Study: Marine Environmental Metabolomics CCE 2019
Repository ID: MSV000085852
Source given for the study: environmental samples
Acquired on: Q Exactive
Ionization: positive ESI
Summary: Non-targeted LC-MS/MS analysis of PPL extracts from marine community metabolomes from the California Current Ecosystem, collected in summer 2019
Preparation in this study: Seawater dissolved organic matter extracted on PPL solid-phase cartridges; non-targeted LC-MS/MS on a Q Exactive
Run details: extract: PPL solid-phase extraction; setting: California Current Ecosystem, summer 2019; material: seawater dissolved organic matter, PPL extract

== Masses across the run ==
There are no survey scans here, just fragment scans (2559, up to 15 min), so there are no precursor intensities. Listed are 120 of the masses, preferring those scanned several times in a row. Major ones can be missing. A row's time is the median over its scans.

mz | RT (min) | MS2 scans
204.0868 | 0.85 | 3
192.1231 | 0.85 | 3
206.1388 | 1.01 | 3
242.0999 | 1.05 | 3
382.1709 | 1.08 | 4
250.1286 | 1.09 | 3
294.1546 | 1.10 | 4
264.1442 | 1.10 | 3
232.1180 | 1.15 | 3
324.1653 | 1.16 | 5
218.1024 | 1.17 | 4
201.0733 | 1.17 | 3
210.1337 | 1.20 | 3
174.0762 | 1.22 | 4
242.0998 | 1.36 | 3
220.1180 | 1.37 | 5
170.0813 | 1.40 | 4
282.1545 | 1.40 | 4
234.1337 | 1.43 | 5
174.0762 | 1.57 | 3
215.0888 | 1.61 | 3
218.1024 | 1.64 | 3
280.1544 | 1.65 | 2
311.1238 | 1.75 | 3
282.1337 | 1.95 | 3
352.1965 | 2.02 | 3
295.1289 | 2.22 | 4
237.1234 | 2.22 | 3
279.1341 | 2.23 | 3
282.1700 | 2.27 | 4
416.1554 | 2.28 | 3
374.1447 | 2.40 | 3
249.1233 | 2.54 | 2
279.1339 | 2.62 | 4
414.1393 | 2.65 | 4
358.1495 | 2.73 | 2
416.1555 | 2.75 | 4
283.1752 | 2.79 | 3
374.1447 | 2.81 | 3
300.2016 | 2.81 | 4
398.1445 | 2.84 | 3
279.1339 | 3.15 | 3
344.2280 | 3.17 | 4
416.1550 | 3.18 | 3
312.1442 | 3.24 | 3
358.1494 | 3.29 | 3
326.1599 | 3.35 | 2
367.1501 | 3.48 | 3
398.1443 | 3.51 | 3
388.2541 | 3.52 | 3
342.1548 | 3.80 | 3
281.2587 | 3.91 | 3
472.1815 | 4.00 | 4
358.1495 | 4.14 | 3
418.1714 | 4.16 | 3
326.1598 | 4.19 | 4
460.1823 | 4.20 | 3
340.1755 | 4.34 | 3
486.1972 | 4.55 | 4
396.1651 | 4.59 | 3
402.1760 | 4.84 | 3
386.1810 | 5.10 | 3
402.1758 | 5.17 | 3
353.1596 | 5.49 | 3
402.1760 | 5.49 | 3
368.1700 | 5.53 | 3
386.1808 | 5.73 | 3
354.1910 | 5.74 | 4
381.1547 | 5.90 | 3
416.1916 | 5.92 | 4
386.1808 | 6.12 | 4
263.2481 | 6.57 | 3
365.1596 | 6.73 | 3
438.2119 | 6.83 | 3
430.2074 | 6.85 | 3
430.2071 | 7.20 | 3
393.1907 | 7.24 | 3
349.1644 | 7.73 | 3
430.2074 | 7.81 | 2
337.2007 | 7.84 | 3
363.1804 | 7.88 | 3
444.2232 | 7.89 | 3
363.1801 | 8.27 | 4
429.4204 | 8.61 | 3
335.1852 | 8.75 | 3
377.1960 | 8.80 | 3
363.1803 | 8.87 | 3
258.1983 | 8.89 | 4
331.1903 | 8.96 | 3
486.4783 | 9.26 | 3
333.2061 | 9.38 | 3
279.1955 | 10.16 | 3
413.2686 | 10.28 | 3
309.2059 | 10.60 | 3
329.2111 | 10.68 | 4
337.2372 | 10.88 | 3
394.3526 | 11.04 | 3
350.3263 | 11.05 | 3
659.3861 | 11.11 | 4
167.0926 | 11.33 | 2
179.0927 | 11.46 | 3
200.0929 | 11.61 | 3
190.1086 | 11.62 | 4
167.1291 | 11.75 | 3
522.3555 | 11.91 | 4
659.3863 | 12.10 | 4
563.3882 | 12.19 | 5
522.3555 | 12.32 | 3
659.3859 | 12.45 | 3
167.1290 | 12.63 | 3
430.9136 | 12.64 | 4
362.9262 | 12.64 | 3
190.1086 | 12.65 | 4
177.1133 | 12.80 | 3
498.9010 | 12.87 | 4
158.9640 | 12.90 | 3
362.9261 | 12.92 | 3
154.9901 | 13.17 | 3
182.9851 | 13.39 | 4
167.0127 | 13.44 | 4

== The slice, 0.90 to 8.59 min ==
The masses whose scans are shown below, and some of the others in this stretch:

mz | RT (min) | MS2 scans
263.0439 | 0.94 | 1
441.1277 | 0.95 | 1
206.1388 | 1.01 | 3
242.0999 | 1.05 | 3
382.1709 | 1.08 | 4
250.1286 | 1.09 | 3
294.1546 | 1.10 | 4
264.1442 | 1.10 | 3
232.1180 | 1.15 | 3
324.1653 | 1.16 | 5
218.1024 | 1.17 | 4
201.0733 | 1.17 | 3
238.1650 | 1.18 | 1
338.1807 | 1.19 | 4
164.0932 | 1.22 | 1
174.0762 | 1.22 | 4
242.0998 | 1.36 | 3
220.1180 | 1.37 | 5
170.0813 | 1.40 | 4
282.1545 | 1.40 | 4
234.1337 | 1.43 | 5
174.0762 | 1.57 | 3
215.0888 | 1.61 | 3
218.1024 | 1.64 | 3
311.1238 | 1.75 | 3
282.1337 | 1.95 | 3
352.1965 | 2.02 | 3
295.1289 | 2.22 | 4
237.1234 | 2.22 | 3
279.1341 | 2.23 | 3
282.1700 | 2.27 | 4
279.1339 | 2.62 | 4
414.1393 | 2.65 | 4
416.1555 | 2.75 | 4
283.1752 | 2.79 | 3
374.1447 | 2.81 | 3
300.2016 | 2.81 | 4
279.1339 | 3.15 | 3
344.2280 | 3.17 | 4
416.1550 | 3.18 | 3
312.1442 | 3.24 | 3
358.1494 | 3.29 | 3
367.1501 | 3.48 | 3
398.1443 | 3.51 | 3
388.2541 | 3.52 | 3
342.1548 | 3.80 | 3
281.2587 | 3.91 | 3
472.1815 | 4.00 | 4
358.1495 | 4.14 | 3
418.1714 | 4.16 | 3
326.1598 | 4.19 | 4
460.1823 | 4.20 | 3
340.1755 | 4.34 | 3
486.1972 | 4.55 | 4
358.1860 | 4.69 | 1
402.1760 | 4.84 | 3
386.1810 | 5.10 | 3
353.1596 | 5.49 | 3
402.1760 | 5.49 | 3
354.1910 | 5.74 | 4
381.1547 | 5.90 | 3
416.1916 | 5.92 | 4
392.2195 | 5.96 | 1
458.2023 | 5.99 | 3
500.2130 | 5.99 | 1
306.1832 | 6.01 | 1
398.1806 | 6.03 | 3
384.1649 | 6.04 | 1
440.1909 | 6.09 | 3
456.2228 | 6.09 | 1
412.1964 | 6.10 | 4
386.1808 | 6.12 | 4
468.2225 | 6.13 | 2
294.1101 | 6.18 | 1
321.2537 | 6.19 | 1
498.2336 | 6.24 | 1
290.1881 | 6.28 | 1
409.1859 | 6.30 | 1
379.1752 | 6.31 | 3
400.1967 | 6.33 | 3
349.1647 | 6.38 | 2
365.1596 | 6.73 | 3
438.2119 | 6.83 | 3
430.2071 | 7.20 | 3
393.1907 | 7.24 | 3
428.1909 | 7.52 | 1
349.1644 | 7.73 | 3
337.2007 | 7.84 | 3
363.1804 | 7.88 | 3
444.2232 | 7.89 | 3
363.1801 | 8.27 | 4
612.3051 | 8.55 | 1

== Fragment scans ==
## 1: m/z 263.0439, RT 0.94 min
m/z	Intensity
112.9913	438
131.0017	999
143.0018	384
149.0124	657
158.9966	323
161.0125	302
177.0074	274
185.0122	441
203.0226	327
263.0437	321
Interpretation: Probably not a sample metabolite as such: calcium adduct ion, CaC8H15O7+.

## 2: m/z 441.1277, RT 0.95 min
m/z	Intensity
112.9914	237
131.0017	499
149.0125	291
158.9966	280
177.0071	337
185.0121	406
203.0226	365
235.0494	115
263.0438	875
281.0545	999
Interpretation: Likely metal adduct ion.

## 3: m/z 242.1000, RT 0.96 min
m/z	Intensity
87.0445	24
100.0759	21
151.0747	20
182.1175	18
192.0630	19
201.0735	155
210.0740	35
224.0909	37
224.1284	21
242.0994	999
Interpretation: Best ion formula, uncertain: C9H17NNaO5+.
Peak assignments: 242.0994 = C9H17NNaO5+ precursor | 224.0909 = C9H15NNaO4+ (loss of H2O) | 210.0740 = C8H13NNaO4+ (loss of CH4O) | 201.0735 = C7H14NaO5+ (loss of C2H3N) | 100.0759 = C5H10NO+ | 87.0445 = C4H7O2+

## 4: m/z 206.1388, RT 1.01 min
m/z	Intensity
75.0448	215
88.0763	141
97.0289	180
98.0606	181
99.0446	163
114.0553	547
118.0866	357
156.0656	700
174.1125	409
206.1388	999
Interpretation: Composition C9H20NO4+; not identified further.
Peak assignments: 206.1388 = C9H20NO4+ precursor | 174.1125 = C8H16NO3+ (loss of CH4O) | 118.0866 = C5H12NO2+ (loss of C4H8O2) | 99.0446 = C5H7O2+ | 98.0606 = C5H8NO+ | 97.0289 = C5H5O2+ | 88.0763 = C4H10NO+ | 75.0448 = C3H7O2+

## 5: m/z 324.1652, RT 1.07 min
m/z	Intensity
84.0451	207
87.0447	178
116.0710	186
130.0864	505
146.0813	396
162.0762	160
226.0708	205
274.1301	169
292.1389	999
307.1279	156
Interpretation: Ion C13H26NO8+, likely [M+H]+ of C13H25NO8; structure open. Likely class: Organooxygen compounds.
Peak assignments: 274.1301 = C12H20NO6+ | 226.0708 = C10H12NO5+ | 162.0762 = C6H12NO4+ | 146.0813 = C6H12NO3+ | 130.0864 = C6H12NO2+ | 116.0710 = C5H10NO2+ | 87.0447 = C4H7O2+ | 84.0451 = C4H6NO+

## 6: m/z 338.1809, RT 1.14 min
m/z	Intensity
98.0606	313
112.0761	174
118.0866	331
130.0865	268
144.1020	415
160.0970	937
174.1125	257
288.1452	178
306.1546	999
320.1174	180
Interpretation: Ion C14H28NO8+, likely [M+H]+ of C14H27NO8; structure open.
Peak assignments: 288.1452 = C13H22NO6+ | 174.1125 = C8H16NO3+ | 160.0970 = C7H14NO3+ | 144.1020 = C7H14NO2+ | 130.0865 = C6H12NO2+ | 118.0866 = C5H12NO2+ | 112.0761 = C6H10NO+ | 98.0606 = C5H8NO+

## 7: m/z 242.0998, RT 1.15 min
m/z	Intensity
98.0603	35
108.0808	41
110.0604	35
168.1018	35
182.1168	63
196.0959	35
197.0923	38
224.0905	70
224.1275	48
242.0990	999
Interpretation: Precursor loses H2O to 224.0905, CH2O2 to 196.0959. Small ions: 98.0603 C5H8NO+.

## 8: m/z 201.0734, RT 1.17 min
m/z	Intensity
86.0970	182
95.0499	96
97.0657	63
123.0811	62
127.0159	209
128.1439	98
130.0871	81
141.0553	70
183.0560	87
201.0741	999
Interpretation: Unknown.

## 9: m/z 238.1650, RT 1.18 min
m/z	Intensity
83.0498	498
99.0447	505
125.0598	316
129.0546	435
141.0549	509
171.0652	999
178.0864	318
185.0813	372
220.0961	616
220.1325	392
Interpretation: Best ion formula, uncertain: C10H24NO5+. This ion alone may not settle the call.

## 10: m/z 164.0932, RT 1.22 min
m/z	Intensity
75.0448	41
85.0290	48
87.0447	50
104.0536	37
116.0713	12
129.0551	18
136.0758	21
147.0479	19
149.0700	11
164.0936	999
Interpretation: Small ions: 136.0758 C8H10NO+, 116.0713 C5H10NO2+, 87.0447 C4H7O2+, 75.0448 C3H7O2+. Commonly read as 136.0758 (tyrosine immonium), though other structures fit.

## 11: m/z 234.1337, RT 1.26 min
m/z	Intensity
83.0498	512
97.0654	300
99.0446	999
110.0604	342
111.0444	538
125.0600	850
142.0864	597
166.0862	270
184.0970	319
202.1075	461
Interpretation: [M+H]+ of C10H19NO5; a weak lead is N-(4-hydroxy-2,5-dimethoxy-6-methyloxan-3-yl)acetamide, COC1OC(C)C(OC)C(O)C1NC(C)=O or something close to it. Likely class: Organooxygen compounds.
Peak assignments: 202.1075 = C9H16NO4+ (loss of CH4O) | 184.0970 = C9H14NO3+ | 166.0862 = C9H12NO2+ | 142.0864 = C7H12NO2+ (loss of C3H8O3) | 125.0600 = C7H9O2+ | 111.0444 = C6H7O2+ | 110.0604 = C6H8NO+ | 99.0446 = C5H7O2+ | 97.0654 = C6H9O+ | 83.0498 = C5H7O+

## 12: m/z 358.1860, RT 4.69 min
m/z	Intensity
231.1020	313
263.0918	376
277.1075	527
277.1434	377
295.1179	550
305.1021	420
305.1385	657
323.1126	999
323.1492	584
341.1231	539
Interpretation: Ion C17H28NO7+, likely [M+NH4]+ of C17H24O7; structure open.
Peak assignments: 323.1492 = C17H23O6+ (loss of H2O + NH3) | 305.1385 = C17H21O5+ (loss of 2 H2O + NH3) | 295.1179 = C15H19O6+ | 277.1434 = C16H21O4+ | 277.1075 = C15H17O5+ | 263.0918 = C14H15O5+ | 231.1020 = C14H15O3+

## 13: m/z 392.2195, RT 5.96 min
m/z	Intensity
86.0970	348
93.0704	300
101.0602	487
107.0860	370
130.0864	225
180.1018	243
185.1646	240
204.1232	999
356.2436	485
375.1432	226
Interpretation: Best ion formula, uncertain: C19H35ClNO5+. This spectrum alone may not be enough to confirm it.
Peak assignments: 356.2436 = C19H34NO5+ (loss of HCl) | 204.1232 = C9H18NO4+ | 180.1018 = C10H14NO2+ | 107.0860 = C8H11+ | 101.0602 = C5H9O2+ | 93.0704 = C7H9+

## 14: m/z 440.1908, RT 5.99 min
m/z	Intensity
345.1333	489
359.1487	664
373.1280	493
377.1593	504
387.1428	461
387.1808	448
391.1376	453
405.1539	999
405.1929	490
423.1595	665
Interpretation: Ion C21H30NO9+, likely [M+NH4]+ of C21H26O9; structure open.

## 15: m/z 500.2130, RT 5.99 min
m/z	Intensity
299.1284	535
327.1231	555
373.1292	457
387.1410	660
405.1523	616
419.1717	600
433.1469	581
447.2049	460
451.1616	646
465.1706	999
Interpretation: Composition C23H34NO11+; not identified further.

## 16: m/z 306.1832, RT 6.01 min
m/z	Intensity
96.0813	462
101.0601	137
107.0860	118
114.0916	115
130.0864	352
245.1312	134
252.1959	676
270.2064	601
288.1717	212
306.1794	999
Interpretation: Precursor loses HCl to 270.2064. Small ions: 130.0864 C6H12NO2+, 114.0916 C6H12NO+, 107.0860 C8H11+, 101.0601 C5H9O2+, 96.0813 C6H10N+.

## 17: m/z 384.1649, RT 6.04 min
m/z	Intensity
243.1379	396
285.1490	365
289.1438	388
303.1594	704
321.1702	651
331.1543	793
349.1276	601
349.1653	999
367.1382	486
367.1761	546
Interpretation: Ion C18H26NO8+, likely [M+NH4]+ of C18H22O8; structure open.
Peak assignments: 289.1438 = C17H21O4+ (loss of CH5NO4) | 243.1379 = C16H19O2+

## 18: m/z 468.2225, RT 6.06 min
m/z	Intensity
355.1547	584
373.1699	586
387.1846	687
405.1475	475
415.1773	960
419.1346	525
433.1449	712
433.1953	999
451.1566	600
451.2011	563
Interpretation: Composition C23H34NO9+; not identified further.

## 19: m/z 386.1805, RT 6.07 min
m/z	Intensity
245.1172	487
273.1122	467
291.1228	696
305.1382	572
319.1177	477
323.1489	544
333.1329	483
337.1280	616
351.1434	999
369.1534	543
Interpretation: Ion C18H28NO8+, likely [M+NH4]+ of C18H24O8; structure open.

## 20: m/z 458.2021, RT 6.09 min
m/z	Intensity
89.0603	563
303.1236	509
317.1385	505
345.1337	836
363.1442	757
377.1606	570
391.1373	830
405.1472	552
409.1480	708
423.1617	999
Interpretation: Ion C21H32NO10+, likely [M+NH4]+ of C21H28O10; structure open.
Peak assignments: 377.1606 = C20H25O7+ | 363.1442 = C19H23O7+ | 345.1337 = C19H21O6+ | 317.1385 = C18H21O5+ | 89.0603 = C4H9O2+

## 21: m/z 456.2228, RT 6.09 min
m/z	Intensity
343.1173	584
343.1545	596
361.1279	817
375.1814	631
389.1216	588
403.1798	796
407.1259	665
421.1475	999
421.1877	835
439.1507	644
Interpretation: Composition C22H34NO9+; not identified further.

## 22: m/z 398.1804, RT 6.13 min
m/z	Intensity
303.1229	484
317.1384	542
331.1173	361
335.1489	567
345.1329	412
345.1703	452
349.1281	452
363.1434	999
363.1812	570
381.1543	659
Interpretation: Ion C19H28NO8+, likely [M+NH4]+ of C19H24O8; structure open.
Peak assignments: 335.1489 = C18H23O6+ (loss of CH5NO2) | 317.1384 = C18H21O5+ | 303.1229 = C17H19O5+

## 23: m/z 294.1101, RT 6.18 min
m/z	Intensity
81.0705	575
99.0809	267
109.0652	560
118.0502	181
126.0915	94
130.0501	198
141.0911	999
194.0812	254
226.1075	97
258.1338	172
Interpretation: Formula candidates: C11H21NO6P+ 0.64. Top candidate: [M+H]+ of C11H20NO6P. If C11H21NO6P+: peaks explained: 194.0812 C10H12NO3+, 141.0911 C8H13O2+, 130.0501 C5H8NO3+, 126.0915 C7H12NO+, 118.0502 C4H8NO3+, 109.0652 C7H9O+, 99.0809 C6H11O+, 81.0705 C6H9+.

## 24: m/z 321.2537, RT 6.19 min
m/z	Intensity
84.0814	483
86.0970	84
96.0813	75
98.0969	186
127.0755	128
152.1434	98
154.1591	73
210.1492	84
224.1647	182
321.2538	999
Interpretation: Formula candidates: C19H33N2O2+ 0.68. If C19H33N2O2+: fragment formulas: 224.1647 C13H22NO2+, 210.1492 C12H20NO2+, 154.1591 C10H20N+, 152.1434 C10H18N+, 127.0755 C7H11O2+, 98.0969 C6H12N+, 96.0813 C6H10N+, 86.0970 C5H12N+, 84.0814 C5H10N+.

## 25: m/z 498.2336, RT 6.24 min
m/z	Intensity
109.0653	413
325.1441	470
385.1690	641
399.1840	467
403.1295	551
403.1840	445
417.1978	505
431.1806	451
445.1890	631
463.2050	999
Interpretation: Best ion formula, uncertain: C24H36NO10+.

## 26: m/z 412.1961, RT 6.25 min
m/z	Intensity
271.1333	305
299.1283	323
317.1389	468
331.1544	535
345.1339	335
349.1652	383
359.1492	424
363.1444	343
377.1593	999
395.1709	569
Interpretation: Ion C20H30NO8+, likely [M+NH4]+ of C20H26O8; structure open.
Peak assignments: 395.1709 = C20H27O8+ (loss of NH3) | 363.1444 = C19H23O7+ | 359.1492 = C20H23O6+ (loss of 2 H2O + NH3) | 349.1652 = C19H25O6+ (loss of CH5NO2) | 345.1339 = C19H21O6+ | 331.1544 = C19H23O5+ | 317.1389 = C18H21O5+ | 299.1283 = C18H19O4+ | 271.1333 = C17H19O3+

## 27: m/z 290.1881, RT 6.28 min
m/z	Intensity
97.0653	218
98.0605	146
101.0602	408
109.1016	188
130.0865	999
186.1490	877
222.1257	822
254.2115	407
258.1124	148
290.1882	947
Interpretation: Precursor loses HCl to 254.2115, C5H8 to 222.1257. Small ions: 130.0865 C6H12NO2+, 109.1016 C8H13+, 101.0602 C5H9O2+, 98.0605 C5H8NO+, 97.0653 C6H9O+. Formula candidates: C14H29NO3P+ 0.34.

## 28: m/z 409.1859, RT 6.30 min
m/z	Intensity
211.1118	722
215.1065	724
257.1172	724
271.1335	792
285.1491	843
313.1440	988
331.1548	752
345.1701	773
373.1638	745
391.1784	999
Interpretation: Ion C21H29O8+, likely [M+H]+ of C21H28O8; structure open.
Peak assignments: 345.1701 = C20H25O5+ (loss of CH2O2 + H2O) | 331.1548 = C19H23O5+ (loss of C2H6O3) | 313.1440 = C19H21O4+ | 285.1491 = C18H21O3+ | 271.1335 = C17H19O3+ | 257.1172 = C16H17O3+ | 215.1065 = C14H15O2+ | 211.1118 = C15H15O+

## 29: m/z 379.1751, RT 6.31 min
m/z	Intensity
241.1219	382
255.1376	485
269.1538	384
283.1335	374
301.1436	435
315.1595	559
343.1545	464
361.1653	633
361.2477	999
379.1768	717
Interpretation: Ion C20H27O7+, likely [M+H]+ of C20H26O7; structure open.
Peak assignments: 379.1768 = C20H27O7+ precursor | 361.1653 = C20H25O6+ (loss of H2O) | 343.1545 = C20H23O5+ (loss of 2 H2O) | 315.1595 = C19H23O4+ (loss of CH2O2 + H2O) | 301.1436 = C18H21O4+ (loss of C2H6O3) | 283.1335 = C18H19O3+ | 269.1538 = C18H21O2+

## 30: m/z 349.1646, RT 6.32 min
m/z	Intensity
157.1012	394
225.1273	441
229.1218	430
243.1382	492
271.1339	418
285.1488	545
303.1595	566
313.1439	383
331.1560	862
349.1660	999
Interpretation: Ion C19H25O6+, likely [M+H]+ of C19H24O6; structure open.
Peak assignments: 349.1660 = C19H25O6+ precursor | 331.1560 = C19H23O5+ (loss of H2O) | 313.1439 = C19H21O4+ (loss of 2 H2O) | 303.1595 = C18H23O4+ (loss of CH2O2) | 285.1488 = C18H21O3+ (loss of CH2O2 + H2O) | 271.1339 = C17H19O3+ (loss of C2H6O3) | 243.1382 = C16H19O2+ | 225.1273 = C16H17O+ | 157.1012 = C12H13+

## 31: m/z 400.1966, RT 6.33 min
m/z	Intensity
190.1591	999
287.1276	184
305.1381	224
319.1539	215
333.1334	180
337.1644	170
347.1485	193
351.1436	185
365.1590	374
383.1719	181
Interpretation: Composition C19H30NO8+; not identified further.

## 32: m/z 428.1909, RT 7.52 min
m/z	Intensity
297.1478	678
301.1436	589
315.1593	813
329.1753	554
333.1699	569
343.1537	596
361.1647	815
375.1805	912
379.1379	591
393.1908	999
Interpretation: Composition C20H30NO9+; not identified further. This scan alone may not settle the call.

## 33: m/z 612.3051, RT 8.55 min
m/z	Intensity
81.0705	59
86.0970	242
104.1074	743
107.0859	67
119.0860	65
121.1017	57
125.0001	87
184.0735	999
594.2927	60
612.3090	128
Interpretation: Small ions: 121.1017 C9H13+, 119.0860 C9H11+, 107.0859 C8H11+, 104.1074 C5H14NO+, 86.0970 C5H12N+, 81.0705 C6H9+. Commonly read as 104.1074 (choline), though other structures fit.

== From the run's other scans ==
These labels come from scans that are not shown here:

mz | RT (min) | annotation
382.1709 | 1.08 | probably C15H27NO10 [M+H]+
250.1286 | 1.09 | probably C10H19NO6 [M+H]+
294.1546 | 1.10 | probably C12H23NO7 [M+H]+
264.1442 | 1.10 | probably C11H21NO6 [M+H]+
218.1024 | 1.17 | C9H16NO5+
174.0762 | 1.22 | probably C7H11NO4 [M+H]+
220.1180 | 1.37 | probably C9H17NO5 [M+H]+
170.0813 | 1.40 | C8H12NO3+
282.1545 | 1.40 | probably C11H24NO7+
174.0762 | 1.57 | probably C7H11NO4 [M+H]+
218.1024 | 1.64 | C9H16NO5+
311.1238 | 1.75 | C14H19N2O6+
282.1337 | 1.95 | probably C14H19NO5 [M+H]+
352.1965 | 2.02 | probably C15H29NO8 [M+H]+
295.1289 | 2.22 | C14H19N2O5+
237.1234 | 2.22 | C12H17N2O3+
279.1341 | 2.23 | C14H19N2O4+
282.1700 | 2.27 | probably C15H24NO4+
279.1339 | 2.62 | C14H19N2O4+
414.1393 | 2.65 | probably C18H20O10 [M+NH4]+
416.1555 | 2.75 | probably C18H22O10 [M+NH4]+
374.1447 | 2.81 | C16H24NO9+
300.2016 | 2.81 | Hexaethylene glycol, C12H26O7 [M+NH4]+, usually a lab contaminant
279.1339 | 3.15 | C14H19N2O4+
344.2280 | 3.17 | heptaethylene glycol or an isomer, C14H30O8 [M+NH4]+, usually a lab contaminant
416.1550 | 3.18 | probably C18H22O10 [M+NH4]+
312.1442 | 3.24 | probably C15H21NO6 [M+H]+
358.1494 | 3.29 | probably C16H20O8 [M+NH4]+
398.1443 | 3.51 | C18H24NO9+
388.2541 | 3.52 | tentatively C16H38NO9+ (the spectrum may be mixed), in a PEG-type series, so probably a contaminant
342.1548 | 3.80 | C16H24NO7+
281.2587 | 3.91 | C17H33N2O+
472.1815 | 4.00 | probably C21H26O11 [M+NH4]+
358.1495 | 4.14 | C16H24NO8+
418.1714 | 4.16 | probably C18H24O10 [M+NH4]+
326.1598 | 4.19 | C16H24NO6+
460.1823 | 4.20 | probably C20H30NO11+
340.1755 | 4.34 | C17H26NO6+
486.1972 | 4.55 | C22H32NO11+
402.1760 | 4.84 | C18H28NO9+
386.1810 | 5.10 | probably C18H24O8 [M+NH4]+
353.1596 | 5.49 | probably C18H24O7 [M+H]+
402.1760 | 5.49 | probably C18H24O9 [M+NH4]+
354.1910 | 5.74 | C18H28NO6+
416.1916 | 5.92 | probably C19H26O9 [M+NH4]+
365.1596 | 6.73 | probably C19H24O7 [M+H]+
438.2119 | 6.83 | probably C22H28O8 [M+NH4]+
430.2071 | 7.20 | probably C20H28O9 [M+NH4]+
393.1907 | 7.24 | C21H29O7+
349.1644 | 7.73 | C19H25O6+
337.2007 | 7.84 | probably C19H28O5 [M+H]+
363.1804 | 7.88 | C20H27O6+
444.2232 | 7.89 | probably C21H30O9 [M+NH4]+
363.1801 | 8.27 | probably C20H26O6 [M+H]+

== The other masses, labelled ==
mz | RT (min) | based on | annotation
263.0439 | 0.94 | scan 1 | probably a calcium adduct ion
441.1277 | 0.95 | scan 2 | probably a metal adduct ion
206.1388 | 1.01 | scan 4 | C9H20NO4+
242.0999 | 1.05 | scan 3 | tentatively C9H17NNaO5+
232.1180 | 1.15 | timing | probably [M+H-H2O]+ of the molecule that gives 250.1286 (C10H19NO6)
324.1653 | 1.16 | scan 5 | probably C13H25NO8 [M+H]+
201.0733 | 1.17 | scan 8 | unknown
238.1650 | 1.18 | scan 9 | tentatively C10H24NO5+
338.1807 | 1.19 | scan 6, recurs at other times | probably C14H27NO8 [M+H]+ (perhaps background, or a peak's tail)
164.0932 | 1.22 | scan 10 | unknown
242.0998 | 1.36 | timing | probably [M+Na]+ of the molecule that gives 220.1180 (C9H17NO5)
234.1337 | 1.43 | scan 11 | tentatively N-(4-hydroxy-2,5-dimethoxy-6-methyloxan-3-yl)acetamide or an isomer, C10H19NO5 [M+H]+
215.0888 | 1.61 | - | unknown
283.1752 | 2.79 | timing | probably [M+H]+ of the molecule that gives 300.2016 (Hexaethylene glycol), usually a lab contaminant
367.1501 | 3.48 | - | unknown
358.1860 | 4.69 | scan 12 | probably C17H24O7 [M+NH4]+
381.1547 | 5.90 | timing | probably [M+H-H2O]+ of the molecule that gives 416.1916 (C19H26O9)
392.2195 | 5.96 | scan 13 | tentatively C19H35ClNO5+
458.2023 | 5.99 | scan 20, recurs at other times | probably C21H28O10 [M+NH4]+ (perhaps background, or a peak's tail)
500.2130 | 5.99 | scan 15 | probably C23H34NO11+
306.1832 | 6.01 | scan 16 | unknown
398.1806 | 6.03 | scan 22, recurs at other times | probably C19H24O8 [M+NH4]+ (perhaps background, or a peak's tail)
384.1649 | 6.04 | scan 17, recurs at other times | probably C18H22O8 [M+NH4]+ (perhaps background, or a peak's tail)
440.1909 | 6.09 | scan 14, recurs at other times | probably C21H26O9 [M+NH4]+ (perhaps background, or a peak's tail)
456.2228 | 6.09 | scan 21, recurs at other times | probably C22H34NO9+ (perhaps background, or a peak's tail)
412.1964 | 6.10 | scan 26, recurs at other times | probably C20H26O8 [M+NH4]+ (perhaps background, or a peak's tail)
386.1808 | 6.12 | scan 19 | probably C18H24O8 [M+NH4]+
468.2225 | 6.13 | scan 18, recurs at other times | probably C23H34NO9+ (perhaps background, or a peak's tail)
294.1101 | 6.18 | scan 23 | unknown
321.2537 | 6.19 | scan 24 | unknown
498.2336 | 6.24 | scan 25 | tentatively C24H36NO10+
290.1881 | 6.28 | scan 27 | unknown
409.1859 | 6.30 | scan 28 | probably C21H28O8 [M+H]+
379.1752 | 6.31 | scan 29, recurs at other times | probably C20H26O7 [M+H]+ (perhaps background, or a peak's tail)
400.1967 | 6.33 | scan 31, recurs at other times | probably C19H30NO8+ (perhaps background, or a peak's tail)
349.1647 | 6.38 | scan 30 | probably C19H24O6 [M+H]+
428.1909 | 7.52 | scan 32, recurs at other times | probably C20H30NO9+ (perhaps background, or a peak's tail)
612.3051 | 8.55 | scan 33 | unknown

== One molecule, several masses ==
- At 1.09 min, 2 masses probably come from one molecule, C10H19NO6: 250.1286 [M+H]+ and 232.1180 [M+H-H2O]+.
- At 1.37 min, 2 masses probably come from one molecule, C9H17NO5: 220.1180 [M+H]+ and 242.0998 [M+Na]+.
- At 2.81 min, 2 masses probably come from one molecule, Hexaethylene glycol (C12H26O7), usually a lab contaminant: 300.2016 [M+NH4]+ and 283.1752 [M+H]+.
- At 5.92 min, 2 masses probably come from one molecule, C19H26O9: 416.1916 [M+NH4]+ and 381.1547 [M+H-H2O]+.